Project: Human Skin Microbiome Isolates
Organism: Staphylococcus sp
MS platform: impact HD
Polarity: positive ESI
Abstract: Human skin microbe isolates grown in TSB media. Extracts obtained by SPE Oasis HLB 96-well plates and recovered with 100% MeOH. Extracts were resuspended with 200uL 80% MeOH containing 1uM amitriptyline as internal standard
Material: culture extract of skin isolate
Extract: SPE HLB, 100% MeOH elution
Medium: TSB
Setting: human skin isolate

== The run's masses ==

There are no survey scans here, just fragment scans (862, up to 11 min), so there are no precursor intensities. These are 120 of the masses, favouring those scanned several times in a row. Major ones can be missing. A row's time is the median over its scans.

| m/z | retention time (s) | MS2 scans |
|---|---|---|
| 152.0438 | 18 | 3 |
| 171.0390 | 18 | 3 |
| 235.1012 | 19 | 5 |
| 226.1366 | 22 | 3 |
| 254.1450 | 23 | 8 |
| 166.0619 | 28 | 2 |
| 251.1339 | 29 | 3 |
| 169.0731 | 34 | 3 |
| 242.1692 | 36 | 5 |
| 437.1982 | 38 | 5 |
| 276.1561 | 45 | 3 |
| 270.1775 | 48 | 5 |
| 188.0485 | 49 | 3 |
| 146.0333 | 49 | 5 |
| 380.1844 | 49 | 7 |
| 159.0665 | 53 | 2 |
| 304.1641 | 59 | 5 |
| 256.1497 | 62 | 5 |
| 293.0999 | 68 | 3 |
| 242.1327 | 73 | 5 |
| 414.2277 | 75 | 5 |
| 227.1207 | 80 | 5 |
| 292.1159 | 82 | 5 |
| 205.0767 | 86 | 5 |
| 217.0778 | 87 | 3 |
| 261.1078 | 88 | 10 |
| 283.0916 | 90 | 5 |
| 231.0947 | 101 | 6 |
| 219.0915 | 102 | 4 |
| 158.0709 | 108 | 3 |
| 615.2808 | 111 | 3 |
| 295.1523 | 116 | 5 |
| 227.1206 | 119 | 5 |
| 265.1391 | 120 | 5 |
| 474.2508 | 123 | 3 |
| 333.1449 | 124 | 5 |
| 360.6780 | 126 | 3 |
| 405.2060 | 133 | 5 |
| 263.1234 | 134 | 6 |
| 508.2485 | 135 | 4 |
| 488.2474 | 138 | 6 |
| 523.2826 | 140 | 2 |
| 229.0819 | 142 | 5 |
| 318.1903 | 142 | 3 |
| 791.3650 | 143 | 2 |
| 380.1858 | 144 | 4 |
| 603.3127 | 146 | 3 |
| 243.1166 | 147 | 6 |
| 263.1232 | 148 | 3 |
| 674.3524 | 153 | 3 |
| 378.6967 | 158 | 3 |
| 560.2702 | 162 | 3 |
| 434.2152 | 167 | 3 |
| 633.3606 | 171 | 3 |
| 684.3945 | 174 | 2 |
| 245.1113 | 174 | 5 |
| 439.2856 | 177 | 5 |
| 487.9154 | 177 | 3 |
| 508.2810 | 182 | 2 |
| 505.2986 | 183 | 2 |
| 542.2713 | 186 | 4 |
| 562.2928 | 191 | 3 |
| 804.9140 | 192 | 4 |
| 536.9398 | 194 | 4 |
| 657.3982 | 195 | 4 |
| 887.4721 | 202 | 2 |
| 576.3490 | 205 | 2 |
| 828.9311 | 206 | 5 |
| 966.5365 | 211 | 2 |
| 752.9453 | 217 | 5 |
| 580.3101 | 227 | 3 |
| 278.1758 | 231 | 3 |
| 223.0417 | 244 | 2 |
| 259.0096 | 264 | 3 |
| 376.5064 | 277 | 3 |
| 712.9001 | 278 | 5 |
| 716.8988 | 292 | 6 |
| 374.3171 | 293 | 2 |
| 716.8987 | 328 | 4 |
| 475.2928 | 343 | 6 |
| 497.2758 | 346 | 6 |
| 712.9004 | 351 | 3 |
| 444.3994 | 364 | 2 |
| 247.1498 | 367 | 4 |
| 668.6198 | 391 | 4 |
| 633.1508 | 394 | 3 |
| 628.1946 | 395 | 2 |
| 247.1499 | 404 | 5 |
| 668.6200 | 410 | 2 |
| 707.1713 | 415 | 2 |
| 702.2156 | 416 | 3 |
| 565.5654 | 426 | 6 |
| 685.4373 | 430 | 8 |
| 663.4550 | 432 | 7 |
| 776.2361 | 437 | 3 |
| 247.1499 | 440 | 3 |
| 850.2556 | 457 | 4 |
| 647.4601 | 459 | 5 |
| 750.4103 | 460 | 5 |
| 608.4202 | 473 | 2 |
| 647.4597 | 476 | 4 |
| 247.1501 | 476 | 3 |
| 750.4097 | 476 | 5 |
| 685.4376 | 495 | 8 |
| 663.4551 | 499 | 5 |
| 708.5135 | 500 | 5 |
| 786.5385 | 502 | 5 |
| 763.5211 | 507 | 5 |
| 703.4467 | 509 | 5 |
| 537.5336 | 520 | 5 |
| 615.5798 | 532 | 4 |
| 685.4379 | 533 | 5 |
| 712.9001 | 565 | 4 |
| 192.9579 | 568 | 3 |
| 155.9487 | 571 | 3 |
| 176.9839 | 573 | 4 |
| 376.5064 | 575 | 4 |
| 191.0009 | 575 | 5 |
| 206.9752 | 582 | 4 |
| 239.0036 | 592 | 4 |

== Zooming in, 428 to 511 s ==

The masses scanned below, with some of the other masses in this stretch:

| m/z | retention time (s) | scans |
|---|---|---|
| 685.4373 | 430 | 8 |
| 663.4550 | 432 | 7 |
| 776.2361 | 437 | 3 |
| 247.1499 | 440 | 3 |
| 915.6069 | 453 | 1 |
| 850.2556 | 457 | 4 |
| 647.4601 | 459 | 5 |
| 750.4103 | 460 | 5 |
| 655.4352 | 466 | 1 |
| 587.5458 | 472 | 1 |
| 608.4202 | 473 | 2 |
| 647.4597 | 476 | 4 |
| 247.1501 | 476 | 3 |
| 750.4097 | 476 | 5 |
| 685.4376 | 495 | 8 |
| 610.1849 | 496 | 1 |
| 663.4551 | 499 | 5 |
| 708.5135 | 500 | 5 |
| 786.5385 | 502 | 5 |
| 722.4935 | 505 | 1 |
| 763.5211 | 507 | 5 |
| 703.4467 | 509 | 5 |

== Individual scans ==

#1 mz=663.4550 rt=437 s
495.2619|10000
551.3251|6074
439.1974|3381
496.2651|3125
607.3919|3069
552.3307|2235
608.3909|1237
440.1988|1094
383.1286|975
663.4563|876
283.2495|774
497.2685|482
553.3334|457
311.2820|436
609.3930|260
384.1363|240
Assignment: Composition C42H64O4P+; not identified further. A better scan would help confirm this.

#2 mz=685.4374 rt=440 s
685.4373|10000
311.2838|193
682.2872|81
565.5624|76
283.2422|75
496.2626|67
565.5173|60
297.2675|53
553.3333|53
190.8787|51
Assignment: Ion formula probably C37H67O7P2+. A better scan would help confirm this.

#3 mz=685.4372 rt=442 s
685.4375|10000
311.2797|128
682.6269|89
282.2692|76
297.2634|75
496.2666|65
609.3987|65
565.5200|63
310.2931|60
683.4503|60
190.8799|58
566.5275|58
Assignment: Ion formula probably C37H67O7P2+. A better scan would help confirm this.

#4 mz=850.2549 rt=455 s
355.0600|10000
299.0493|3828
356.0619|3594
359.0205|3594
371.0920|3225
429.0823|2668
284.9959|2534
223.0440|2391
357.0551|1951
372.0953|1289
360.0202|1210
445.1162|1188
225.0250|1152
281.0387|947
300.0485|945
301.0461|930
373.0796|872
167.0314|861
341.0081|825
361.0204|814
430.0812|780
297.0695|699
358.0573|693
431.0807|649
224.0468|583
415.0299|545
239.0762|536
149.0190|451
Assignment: Ion formula probably C42H44NO18+. Another ion of the same compound would help confirm this. Estimated probability 0.77.
Annotated peaks:
- 223.0440: C7H11O8+
- 225.0250: C6H9O9+
- 239.0762: C8H15O8+
- 284.9959: C6H7NO12+•
- 360.0202: C12H10NO12+
- 371.0920: C23H15O5+
- 415.0299: C19H11O11+
- 429.0823: C21H17O10+
- 431.0807: C17H19O13+
- 445.1162: C25H19NO7+•

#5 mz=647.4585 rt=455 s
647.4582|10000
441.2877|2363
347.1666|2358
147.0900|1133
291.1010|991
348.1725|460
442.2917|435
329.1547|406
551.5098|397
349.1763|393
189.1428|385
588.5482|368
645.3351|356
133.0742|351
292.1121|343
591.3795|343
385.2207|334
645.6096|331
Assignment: Composition C42H64O3P+; not identified further. A better scan would help confirm this.

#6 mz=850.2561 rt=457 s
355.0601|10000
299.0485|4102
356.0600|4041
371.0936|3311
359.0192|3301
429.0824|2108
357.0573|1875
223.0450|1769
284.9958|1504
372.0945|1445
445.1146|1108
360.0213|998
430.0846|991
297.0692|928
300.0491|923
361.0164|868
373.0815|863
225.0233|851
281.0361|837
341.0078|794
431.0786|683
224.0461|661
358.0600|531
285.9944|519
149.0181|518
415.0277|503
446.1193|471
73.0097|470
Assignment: Ion formula probably C42H44NO18+. Another ion of the same compound would help confirm this. Estimated probability 0.79.
Annotated peaks:
- 223.0450: C7H11O8+
- 225.0233: C6H9O9+
- 284.9958: C6H7NO12+•
- 356.0600: C14H14NO10+
- 429.0824: C21H17O10+
- 445.1146: C25H19NO7+•

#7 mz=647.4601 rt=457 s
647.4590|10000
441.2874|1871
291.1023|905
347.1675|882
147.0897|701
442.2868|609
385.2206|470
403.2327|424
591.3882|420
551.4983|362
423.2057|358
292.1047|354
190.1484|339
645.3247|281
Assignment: Composition C42H64O3P+; not identified further. A better scan would help confirm this.

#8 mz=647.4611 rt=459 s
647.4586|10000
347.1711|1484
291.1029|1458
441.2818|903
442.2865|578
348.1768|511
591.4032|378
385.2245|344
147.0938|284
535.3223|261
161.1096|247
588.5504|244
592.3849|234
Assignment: Composition C42H64O3P+; not identified further. A better scan would help confirm this.

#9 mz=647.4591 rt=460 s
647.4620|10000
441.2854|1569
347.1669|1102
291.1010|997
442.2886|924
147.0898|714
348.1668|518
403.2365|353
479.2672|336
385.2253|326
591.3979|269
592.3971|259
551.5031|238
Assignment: Composition C42H64O3P+; not identified further. A better scan would help confirm this.

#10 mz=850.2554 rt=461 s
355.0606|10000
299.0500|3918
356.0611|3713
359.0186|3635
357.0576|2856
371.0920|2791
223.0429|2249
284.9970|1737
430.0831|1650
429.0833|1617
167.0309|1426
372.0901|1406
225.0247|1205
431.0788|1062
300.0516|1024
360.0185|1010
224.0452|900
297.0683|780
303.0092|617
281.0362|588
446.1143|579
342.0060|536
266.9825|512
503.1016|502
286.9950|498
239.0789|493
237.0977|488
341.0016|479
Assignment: Ion formula probably C42H44NO18+. Another ion of the same compound would help confirm this. Estimated probability 0.75.
Annotated peaks:
- 225.0247: C6H9O9+
- 237.0977: C9H17O7+
- 284.9970: C6H7NO12+•
- 360.0185: C12H10NO12+
- 371.0920: C23H15O5+
- 429.0833: C24H15NO7+•
- 430.0831: C13H20NO15+
- 446.1143: C14H24NO15+
- 503.1016: C20H23O15+

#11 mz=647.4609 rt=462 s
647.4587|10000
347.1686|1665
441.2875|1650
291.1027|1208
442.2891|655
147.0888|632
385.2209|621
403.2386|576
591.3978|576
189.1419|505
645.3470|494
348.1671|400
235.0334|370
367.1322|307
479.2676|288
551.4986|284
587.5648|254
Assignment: Ion formula probably C42H64O3P+. A better scan would help confirm this.

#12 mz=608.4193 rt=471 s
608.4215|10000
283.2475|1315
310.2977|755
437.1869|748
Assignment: Ion formula probably C31H64NO6P2+. A better scan would help confirm this.

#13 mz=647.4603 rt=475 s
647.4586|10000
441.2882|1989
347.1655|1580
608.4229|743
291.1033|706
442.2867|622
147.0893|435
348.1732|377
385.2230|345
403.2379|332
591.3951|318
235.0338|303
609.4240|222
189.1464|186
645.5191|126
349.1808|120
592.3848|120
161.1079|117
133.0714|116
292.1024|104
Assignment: Losses from the precursor: C4H8 to 591.3951. Small ions: 161.1079 C10H13N2+.

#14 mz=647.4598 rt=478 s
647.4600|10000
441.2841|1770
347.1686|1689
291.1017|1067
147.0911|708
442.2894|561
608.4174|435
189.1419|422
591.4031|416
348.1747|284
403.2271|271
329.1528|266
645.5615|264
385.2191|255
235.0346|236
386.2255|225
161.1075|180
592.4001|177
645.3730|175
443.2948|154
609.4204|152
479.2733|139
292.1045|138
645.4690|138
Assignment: Ion formula probably C42H64O3P+. The call may need more than this one scan.

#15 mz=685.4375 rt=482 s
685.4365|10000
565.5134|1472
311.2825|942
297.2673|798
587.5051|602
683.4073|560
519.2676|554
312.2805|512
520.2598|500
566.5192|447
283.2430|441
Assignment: Composition C42H63NaO4P+; not identified further. Another ion of the same compound would help confirm this.

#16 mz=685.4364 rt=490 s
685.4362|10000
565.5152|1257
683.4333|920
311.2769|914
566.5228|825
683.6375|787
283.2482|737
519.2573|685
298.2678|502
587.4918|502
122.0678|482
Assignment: Composition C42H63NaO4P+; not identified further. Another ion of the same compound would help confirm this.

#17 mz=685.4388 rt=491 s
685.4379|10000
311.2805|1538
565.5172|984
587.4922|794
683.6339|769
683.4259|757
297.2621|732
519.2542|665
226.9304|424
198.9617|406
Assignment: Ion formula probably C42H63NaO4P+. Another ion of the same compound would help confirm this.

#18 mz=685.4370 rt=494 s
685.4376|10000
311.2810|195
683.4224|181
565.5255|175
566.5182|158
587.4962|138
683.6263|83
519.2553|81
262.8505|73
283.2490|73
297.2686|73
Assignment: Composition C42H63NaO4P+; not identified further. Another ion of the same compound would help confirm this.

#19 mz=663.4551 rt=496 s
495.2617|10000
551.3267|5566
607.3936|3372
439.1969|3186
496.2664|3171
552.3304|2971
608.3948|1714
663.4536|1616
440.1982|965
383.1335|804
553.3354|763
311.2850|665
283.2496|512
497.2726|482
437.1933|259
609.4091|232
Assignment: Composition C42H64O4P+; not identified further. A better scan would help confirm this.

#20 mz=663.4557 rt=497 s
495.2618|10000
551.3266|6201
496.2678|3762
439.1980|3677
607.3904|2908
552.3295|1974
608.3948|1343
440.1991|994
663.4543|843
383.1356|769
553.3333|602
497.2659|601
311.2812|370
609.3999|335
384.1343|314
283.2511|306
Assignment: Composition C42H64O4P+; not identified further. A better scan would help confirm this.

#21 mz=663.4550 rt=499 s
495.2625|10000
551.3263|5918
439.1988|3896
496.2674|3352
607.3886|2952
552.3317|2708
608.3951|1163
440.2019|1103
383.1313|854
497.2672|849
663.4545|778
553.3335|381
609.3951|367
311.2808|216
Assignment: Composition C42H64O4P+; not identified further. A better scan would help confirm this.

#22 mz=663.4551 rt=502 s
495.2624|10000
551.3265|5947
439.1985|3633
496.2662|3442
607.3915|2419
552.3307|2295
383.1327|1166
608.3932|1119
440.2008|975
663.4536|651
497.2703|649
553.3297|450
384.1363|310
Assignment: Composition C42H64O4P+; not identified further. A better scan would help confirm this.

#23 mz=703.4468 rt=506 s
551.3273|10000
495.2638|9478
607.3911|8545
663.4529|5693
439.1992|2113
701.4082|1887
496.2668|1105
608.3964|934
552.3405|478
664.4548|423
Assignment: Ion formula probably C42H65NaO5P+. Estimated probability 0.87.
Annotated peaks:
- 495.2638: C28H41NaO4P+
- 607.3911: C38H56O4P+ loss of C4H9NaO

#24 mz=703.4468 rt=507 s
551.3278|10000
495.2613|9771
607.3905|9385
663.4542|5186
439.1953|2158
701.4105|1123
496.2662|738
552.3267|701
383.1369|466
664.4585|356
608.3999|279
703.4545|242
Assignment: Ion formula probably C42H65NaO5P+. Estimated probability 0.87.
Annotated peaks:
- 663.4542: C42H64O4P+ loss of HNaO
- 703.4545: precursor

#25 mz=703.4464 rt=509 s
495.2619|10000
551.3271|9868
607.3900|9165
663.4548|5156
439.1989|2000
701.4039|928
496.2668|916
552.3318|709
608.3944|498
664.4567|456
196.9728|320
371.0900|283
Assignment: Ion formula probably C42H65NaO5P+. Estimated probability 0.87.
Annotated peaks:
- 495.2619: C28H41NaO4P+
- 663.4548: C42H64O4P+ loss of HNaO

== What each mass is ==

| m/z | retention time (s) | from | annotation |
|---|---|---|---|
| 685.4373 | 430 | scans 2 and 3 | tentatively C37H67O7P2+ |
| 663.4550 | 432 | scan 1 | probably C42H64O4P+ |
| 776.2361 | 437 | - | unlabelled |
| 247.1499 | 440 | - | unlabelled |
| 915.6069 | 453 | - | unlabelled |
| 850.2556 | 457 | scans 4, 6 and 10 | tentatively C42H44NO18+ |
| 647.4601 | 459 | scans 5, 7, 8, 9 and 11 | probably C42H64O3P+ |
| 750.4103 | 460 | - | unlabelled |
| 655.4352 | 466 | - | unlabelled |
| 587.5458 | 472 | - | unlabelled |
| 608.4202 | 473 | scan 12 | tentatively C31H64NO6P2+ |
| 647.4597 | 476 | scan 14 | tentatively C42H64O3P+ |
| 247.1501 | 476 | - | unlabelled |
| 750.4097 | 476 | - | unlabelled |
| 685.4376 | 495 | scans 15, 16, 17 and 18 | probably C42H63NaO4P+ |
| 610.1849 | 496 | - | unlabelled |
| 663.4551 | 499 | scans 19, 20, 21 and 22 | probably C42H64O4P+ |
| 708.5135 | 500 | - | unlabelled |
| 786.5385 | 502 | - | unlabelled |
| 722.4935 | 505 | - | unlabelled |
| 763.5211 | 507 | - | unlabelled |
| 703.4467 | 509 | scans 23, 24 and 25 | tentatively C42H65NaO5P+ |